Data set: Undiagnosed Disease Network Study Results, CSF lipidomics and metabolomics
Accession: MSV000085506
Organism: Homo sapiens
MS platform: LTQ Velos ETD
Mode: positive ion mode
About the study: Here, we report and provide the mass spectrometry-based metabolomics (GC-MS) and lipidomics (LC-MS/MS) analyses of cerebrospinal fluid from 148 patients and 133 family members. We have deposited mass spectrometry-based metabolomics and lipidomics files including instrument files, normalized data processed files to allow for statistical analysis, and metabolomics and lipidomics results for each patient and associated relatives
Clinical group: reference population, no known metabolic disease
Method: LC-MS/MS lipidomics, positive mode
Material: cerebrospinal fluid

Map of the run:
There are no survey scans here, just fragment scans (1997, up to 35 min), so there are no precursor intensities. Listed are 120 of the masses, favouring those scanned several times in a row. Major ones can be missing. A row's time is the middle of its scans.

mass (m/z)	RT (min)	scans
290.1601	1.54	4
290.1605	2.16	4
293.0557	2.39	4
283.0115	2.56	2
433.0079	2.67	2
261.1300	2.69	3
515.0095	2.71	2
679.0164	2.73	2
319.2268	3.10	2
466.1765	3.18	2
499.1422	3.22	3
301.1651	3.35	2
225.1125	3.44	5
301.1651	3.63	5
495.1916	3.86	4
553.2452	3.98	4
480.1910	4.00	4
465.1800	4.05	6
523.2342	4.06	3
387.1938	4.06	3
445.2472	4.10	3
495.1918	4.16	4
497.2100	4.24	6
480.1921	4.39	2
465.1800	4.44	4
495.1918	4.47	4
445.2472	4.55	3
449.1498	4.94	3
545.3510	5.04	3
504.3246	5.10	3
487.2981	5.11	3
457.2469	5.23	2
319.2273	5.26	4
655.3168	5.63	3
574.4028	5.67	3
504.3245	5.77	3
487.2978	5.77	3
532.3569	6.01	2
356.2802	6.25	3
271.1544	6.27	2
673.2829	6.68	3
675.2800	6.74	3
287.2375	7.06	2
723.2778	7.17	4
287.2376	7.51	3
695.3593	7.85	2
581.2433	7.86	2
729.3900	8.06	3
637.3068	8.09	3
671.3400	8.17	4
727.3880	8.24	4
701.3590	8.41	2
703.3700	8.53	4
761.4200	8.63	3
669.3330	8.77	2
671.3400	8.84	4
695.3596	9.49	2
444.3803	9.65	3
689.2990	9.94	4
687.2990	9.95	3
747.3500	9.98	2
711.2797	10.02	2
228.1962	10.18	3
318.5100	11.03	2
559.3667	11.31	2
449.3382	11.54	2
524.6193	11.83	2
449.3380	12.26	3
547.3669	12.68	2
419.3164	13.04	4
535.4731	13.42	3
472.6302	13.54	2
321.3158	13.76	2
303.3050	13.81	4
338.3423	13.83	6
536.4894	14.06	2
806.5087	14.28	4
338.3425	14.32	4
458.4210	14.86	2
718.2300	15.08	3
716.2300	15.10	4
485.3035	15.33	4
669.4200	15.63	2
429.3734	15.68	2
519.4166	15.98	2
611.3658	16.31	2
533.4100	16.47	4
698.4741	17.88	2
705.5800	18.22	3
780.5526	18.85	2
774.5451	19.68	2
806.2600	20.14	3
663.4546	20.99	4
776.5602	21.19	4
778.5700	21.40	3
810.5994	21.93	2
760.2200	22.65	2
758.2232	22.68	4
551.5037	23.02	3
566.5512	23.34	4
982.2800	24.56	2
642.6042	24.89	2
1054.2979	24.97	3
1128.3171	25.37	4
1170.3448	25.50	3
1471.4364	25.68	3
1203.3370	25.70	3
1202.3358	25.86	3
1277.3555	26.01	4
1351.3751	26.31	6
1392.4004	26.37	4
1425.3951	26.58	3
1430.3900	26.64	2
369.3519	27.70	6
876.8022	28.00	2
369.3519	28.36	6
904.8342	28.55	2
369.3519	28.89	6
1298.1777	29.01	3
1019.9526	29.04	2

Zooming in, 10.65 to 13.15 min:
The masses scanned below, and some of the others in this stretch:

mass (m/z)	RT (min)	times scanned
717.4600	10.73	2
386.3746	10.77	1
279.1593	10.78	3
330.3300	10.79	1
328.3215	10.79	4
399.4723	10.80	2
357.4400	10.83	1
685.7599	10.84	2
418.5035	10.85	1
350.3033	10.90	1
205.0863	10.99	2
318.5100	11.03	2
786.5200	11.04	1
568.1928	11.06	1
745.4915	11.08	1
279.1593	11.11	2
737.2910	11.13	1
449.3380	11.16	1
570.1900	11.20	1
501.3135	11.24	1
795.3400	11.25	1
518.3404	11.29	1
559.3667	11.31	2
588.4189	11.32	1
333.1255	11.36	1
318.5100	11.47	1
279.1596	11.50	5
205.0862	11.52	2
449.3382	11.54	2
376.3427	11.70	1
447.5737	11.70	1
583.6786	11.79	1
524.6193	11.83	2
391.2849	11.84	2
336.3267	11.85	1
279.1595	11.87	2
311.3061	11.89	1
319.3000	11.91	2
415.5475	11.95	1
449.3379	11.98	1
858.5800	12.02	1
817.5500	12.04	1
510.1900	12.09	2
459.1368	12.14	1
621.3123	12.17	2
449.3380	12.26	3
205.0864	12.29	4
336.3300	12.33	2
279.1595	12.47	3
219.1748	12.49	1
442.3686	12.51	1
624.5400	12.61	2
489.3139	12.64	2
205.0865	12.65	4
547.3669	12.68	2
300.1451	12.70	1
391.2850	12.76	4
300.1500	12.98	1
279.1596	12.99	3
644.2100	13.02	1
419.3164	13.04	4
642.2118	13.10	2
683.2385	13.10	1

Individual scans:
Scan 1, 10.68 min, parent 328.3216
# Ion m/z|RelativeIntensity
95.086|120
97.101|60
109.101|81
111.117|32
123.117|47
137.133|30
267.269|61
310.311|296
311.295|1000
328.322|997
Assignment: Likely NAE 18:0, CCCCCCCCCCCCCCCCCC(=O)NCCO or a close isomer (C20H41NO2, [M+H]+). (p = 0.70). Likely class: Organonitrogen compounds.
Peaks:
- 328.322 C20H42NO2+ precursor
- 311.295 C20H39O2+
- 310.311 C20H40NO+
- 267.269 C18H35O+
- 123.117 C9H15+
- 109.101 C8H13+
- 97.101 C7H13+
- 95.086 C7H11+

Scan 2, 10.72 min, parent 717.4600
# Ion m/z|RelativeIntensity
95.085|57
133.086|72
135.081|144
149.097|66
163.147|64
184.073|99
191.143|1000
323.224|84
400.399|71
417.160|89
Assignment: Best ion formula, uncertain: C42H61N4O6+. (p = 0.72).
Peaks:
- 323.224 C20H27N4+
- 191.143 C13H19O+
- 149.097 C10H13O+
- 135.081 C9H11O+
- 95.085 C7H11+

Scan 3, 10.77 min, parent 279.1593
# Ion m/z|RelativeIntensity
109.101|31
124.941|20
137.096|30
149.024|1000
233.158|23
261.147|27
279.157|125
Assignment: Likely formula C16H22O4 ([M+H]+, ion C16H23O4+). (p = 0.78). Likely class: Benzene and substituted derivatives. This scan alone may not settle the call.
Peaks:
- 279.157 C16H23O4+ precursor
- 149.024 C8H5O3+
Chance of each structure for C16H22O4 [M+H]+:
- Dibutyl phthalate, CCCCOC(=O)c1ccccc1C(=O)OCCCC (25%)
- Diisobutyl phthalate, CC(C)COC(=O)c1ccccc1C(=O)OCC(C)C (5%)
- Octyl hydrogen phthalate, CCCCCCCCOC(=O)c1ccccc1C(=O)O (4%)
- none of these (66%)

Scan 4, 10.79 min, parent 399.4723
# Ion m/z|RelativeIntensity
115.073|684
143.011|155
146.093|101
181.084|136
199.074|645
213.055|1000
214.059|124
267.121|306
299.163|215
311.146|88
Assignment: By mass alone: 146.093 C5H12N3O2+.

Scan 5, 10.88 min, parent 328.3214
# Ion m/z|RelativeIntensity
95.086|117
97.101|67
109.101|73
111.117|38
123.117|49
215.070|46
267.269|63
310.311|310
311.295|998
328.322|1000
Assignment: Likely NAE 18:0, CCCCCCCCCCCCCCCCCC(=O)NCCO or a close isomer (C20H41NO2, [M+H]+). (p = 0.70). Likely class: Organonitrogen compounds.
Peaks:
- 328.322 C20H42NO2+ precursor
- 311.295 C20H39O2+
- 310.311 C20H40NO+
- 267.269 C18H35O+
- 123.117 C9H15+
- 109.101 C8H13+
- 97.101 C7H13+
- 95.086 C7H11+

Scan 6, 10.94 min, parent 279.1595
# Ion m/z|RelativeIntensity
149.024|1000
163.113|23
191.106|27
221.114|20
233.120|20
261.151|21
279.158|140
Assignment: Tentatively Dibutyl phthalate, CCCCOC(=O)c1ccccc1C(=O)OCCCC or a related isomer (C16H22O4, [M+H]+). (p = 0.52). Likely class: Benzene and substituted derivatives.
Peaks:
- 279.158 C16H23O4+ precursor
- 149.024 C8H5O3+

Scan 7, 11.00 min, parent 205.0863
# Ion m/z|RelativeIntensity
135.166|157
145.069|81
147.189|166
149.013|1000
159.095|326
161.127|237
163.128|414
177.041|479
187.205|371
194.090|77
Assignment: Best ion formula, uncertain: C12H13O3+. This scan alone may not settle the call. Much of the strong signal is not assigned to this ion.

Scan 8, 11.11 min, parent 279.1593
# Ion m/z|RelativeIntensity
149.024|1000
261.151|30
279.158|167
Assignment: Likely formula C16H22O4 ([M+H]+, ion C16H23O4+). (p = 0.85). Likely class: Benzene and substituted derivatives.
Peaks:
- 279.158 C16H23O4+ precursor
- 149.024 C8H5O3+

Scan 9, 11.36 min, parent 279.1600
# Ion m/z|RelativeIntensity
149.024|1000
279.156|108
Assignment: Ion formula C16H23O4+; adduct and structure open. (p = 0.90). Likely class: Benzene and substituted derivatives.
Peaks:
- 149.024 C8H5O3+
Chance of each structure for C16H22O4 [M+H]+:
- Dibutyl phthalate, CCCCOC(=O)c1ccccc1C(=O)OCCCC (30%)
- Octyl hydrogen phthalate, CCCCCCCCOC(=O)c1ccccc1C(=O)O (4%)
- Diisobutyl phthalate, CC(C)COC(=O)c1ccccc1C(=O)OCC(C)C (4%)
- none of these (62%)

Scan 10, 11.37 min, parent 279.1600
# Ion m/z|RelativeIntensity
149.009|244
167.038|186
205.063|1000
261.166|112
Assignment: Best ion formula, uncertain: C16H23O4+. This scan alone may not settle the call. Much of the strong signal is not assigned to this ion.

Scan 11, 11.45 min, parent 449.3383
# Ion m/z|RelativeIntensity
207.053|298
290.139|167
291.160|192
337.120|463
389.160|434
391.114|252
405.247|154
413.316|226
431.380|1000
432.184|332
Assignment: Best ion formula, uncertain: C26H45N2O4+. This scan alone may not settle the call.

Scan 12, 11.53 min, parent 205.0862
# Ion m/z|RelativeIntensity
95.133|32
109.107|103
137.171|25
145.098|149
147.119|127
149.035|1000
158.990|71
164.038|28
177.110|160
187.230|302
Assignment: Best ion formula, uncertain: C12H13O3+. This scan alone may not settle the call. Much of the strong signal is not assigned to this ion.

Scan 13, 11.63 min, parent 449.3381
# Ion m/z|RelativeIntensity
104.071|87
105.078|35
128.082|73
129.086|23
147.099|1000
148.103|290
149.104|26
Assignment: Best ion formula, uncertain: C26H45N2O4+. This scan alone may not settle the call. Much of the strong signal is not assigned to this ion.

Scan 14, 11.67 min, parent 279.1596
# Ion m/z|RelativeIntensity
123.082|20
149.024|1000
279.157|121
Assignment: Tentatively Dibutyl phthalate, CCCCOC(=O)c1ccccc1C(=O)OCCCC or a related isomer (C16H22O4, [M+H]+). (p = 0.52). Likely class: Benzene and substituted derivatives.
Peaks:
- 279.157 C16H23O4+ precursor
- 149.024 C8H5O3+
Chance of each structure for C16H22O4 [M+H]+:
- Dibutyl phthalate, CCCCOC(=O)c1ccccc1C(=O)OCCCC (36%)
- Octyl hydrogen phthalate, CCCCCCCCOC(=O)c1ccccc1C(=O)O (7%)
- Diisobutyl phthalate, CC(C)COC(=O)c1ccccc1C(=O)OCC(C)C (6%)
- none of these (51%)

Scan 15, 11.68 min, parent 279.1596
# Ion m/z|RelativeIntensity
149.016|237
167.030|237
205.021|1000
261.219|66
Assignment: Ion formula C16H23O4+; adduct and structure open. This scan alone may not settle the call. Much of the strong signal is not assigned to this ion.

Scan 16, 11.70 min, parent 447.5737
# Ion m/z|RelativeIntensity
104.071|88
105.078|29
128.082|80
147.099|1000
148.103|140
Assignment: By mass alone: 128.082 C5H10N3O+, 104.071 C4H10NO2+.

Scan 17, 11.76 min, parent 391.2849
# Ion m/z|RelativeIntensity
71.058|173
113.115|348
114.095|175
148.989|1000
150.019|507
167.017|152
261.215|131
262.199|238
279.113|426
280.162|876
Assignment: Best ion formula, uncertain: C24H39O4+. This scan alone may not settle the call. Much of the strong signal is not assigned to this ion.

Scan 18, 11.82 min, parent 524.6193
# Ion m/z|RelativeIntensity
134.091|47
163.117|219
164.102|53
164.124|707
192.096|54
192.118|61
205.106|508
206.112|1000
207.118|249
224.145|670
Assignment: Likely inorganic or metal-containing ion. This scan alone may not settle the call. (p = 0.75)

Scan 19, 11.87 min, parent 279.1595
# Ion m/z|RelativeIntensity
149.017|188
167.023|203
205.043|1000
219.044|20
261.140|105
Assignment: Ion formula C16H23O4+; adduct and structure open. This scan alone may not settle the call. Much of the strong signal is not assigned to this ion.

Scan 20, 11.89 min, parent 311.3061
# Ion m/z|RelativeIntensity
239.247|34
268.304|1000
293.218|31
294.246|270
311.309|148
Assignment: Best ion formula, uncertain: C19H39N2O+. Much of the strong signal is not assigned to this ion.

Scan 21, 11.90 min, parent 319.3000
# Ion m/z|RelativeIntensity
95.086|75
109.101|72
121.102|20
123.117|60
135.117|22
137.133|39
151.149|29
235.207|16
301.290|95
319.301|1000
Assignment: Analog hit: FA 18:2 | [M+H-H2O]+ | delta +56.0626 | +C4H8. 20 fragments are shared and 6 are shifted. That gives C22H39O+. Most simply C4H8 more (longer chain), position undetermined. The formula is firmer than the structure.
Peaks:
- 319.301 C22H39O+ precursor
- 301.290 C22H37+
- 235.207 C16H27O+
- 151.149 C11H19+
- 137.133 C10H17+
- 135.117 C10H15+
- 123.117 C9H15+
- 121.102 C9H13+
- 109.101 C8H13+
- 95.086 C7H11+

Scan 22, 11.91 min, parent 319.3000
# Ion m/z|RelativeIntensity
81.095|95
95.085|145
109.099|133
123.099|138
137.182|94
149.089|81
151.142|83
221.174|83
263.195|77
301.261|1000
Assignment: Ion formula C22H39O+; adduct and structure open. This scan alone may not settle the call. Much of the strong signal is not assigned to this ion.

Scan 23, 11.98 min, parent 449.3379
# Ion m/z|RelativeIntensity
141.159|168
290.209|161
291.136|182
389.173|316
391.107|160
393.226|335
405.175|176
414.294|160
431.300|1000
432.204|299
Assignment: Best ion formula, uncertain: C26H45N2O4+. This scan alone may not settle the call.

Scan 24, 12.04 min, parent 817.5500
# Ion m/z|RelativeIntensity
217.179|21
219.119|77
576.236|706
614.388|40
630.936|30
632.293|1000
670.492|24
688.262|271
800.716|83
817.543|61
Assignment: Best ion formula, uncertain: C48H73N4O7+. This scan alone may not settle the call. Much of the strong signal is not assigned to this ion.

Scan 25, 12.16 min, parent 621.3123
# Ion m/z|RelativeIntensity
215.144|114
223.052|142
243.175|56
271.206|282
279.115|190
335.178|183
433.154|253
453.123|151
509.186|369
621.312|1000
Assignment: Likely formula C33H50O7P2 ([M+H]+, ion C33H51O7P2+). (p = 0.96). Likely class: Benzene and substituted derivatives.
Peaks:
- 621.312 C33H51O7P2+ precursor
- 509.186 C25H35O7P2+
- 453.123 C21H27O7P2+
- 433.154 C19H31O7P2+
- 335.178 C19H28O3P+
- 279.115 C15H20O3P+
- 271.206 C19H27O+
- 243.175 C17H23O+
- 223.052 C11H12O3P+
- 215.144 C15H19O+

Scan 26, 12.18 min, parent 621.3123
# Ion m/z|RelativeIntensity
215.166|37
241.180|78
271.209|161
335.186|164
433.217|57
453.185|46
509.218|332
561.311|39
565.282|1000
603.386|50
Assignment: Ion formula C33H51O7P2+; adduct and structure open. This scan alone may not settle the call.

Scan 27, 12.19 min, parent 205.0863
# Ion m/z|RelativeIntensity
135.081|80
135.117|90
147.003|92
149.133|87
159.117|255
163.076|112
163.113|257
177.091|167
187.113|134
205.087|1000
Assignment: Best ion formula, uncertain: C12H13O3+. This scan alone may not settle the call.

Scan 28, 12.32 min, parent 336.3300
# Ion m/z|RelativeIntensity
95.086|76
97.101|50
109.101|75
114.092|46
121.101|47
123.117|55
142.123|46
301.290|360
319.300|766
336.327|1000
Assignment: By mass alone: 123.117 C9H15+, 121.101 C9H13+, 114.092 C6H12NO+, 109.101 C8H13+, 97.101 C7H13+, 95.086 C7H11+.

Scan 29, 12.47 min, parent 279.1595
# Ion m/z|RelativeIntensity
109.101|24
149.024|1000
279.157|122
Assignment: Tentatively Dibutyl phthalate, CCCCOC(=O)c1ccccc1C(=O)OCCCC or a related isomer (C16H22O4, [M+H]+). (p = 0.52). Likely class: Benzene and substituted derivatives.
Peaks:
- 279.157 C16H23O4+ precursor
- 149.024 C8H5O3+

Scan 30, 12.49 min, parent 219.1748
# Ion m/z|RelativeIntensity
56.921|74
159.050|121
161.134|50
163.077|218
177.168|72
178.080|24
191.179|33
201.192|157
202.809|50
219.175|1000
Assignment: Best ion formula, uncertain: C15H23O+. This scan alone may not settle the call.

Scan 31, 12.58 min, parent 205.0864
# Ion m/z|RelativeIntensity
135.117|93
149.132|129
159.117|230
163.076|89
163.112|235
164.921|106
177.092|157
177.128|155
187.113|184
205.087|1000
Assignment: Best ion formula, uncertain: C12H13O3+. This scan alone may not settle the call.

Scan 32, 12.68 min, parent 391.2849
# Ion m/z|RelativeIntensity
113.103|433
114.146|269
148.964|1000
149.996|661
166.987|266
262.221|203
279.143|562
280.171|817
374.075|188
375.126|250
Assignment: Ion formula C24H39O4+; adduct and structure open. This scan alone may not settle the call. Much of the strong signal is not assigned to this ion.

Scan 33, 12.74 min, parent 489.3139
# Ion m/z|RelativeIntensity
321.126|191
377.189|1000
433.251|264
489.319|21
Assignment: Likely formula C29H45O4P ([M+H]+, ion C29H46O4P+). (p = 0.92).
Peaks:
- 489.319 C29H46O4P+ precursor
- 433.251 C25H38O4P+
- 377.189 C21H30O4P+
- 321.126 C17H22O4P+
Chance of each structure for C29H45O4P [M+H]+:
- bis(2,4-ditert-butylphenyl) methyl phosphate, COP(=O)(Oc1ccc(C(C)(C)C)cc1C(C)(C)C)Oc1ccc(C(C)(C)C)cc1C(C)(C)C (37%)
- none of these (63%)

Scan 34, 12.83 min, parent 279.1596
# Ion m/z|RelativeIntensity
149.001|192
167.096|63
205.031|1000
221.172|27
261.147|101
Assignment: Ion formula C16H23O4+; adduct and structure open. This scan alone may not settle the call. Much of the strong signal is not assigned to this ion.

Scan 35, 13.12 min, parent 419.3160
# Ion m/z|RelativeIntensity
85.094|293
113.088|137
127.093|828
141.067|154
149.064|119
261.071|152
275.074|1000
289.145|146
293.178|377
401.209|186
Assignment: Best ion formula, uncertain: C26H43O4+. This scan alone may not settle the call. Much of the strong signal is not assigned to this ion.

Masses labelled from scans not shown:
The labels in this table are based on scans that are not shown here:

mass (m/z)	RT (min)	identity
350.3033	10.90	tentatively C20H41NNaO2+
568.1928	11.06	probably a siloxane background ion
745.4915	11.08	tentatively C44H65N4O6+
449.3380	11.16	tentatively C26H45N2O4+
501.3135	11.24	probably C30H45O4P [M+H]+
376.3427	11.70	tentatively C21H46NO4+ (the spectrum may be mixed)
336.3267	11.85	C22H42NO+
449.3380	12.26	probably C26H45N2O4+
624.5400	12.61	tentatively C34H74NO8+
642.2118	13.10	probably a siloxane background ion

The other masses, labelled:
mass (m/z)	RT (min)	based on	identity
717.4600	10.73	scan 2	tentatively C42H61N4O6+
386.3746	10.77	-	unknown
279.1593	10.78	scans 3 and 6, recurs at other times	tentatively Dibutyl phthalate or an isomer, C16H22O4 [M+H]+, usually a lab contaminant (perhaps background, or a peak's tail)
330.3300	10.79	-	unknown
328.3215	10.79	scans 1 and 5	likely NAE 18:0 or an isomer, C20H41NO2 [M+H]+
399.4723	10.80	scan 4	unknown
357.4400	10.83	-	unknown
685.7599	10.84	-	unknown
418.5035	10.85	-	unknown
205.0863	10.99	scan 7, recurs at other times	tentatively C12H13O3+ (the spectrum may be mixed) (perhaps background, or a peak's tail)
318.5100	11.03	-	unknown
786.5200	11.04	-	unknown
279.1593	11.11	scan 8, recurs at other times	probably C16H22O4 [M+H]+ (perhaps background, or a peak's tail)
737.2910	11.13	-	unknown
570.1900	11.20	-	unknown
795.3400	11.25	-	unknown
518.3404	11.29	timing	probably [M+NH4]+ of the molecule that gives 501.3135 (C30H45O4P)
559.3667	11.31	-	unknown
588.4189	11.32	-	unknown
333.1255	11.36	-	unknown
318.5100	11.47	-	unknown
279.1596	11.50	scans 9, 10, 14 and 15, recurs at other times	tentatively Dibutyl phthalate or an isomer, C16H22O4 [M+H]+, usually a lab contaminant (perhaps background, or a peak's tail)
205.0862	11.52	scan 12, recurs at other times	tentatively C12H13O3+ (the spectrum may be mixed) (perhaps background, or a peak's tail)
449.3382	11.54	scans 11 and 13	tentatively C26H45N2O4+
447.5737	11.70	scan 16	unknown
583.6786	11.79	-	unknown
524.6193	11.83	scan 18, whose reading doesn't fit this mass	unknown
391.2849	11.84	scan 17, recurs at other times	tentatively C24H39O4+ (the spectrum may be mixed) (perhaps background, or a peak's tail)
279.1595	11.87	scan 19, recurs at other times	probably C16H23O4+ (the spectrum may be mixed) (perhaps background, or a peak's tail)
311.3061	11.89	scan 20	tentatively C19H39N2O+ (the spectrum may be mixed)
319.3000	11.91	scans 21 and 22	C22H39O+
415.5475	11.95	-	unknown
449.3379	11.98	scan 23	tentatively C26H45N2O4+
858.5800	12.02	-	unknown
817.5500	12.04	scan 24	tentatively C48H73N4O7+ (the spectrum may be mixed)
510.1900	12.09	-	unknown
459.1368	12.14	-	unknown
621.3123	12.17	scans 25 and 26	probably C33H50O7P2 [M+H]+
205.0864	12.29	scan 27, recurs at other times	tentatively C12H13O3+ (perhaps background, or a peak's tail)
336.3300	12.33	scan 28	unknown
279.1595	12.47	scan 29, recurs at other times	tentatively Dibutyl phthalate or an isomer, C16H22O4 [M+H]+, usually a lab contaminant (perhaps background, or a peak's tail)
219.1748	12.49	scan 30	tentatively C15H23O+
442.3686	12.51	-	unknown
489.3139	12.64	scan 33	probably C29H45O4P [M+H]+
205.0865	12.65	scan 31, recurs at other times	tentatively C12H13O3+ (perhaps background, or a peak's tail)
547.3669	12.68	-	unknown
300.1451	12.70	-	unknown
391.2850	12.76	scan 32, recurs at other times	probably C24H39O4+ (the spectrum may be mixed) (perhaps background, or a peak's tail)
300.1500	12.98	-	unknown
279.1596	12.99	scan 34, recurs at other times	probably C16H23O4+ (the spectrum may be mixed) (perhaps background, or a peak's tail)
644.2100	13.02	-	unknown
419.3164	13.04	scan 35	tentatively C26H43O4+ (the spectrum may be mixed)
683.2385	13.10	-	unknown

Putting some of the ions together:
- At 11.24 min, 2 masses probably come from one molecule, C30H45O4P: 501.3135 [M+H]+ and 518.3404 [M+NH4]+.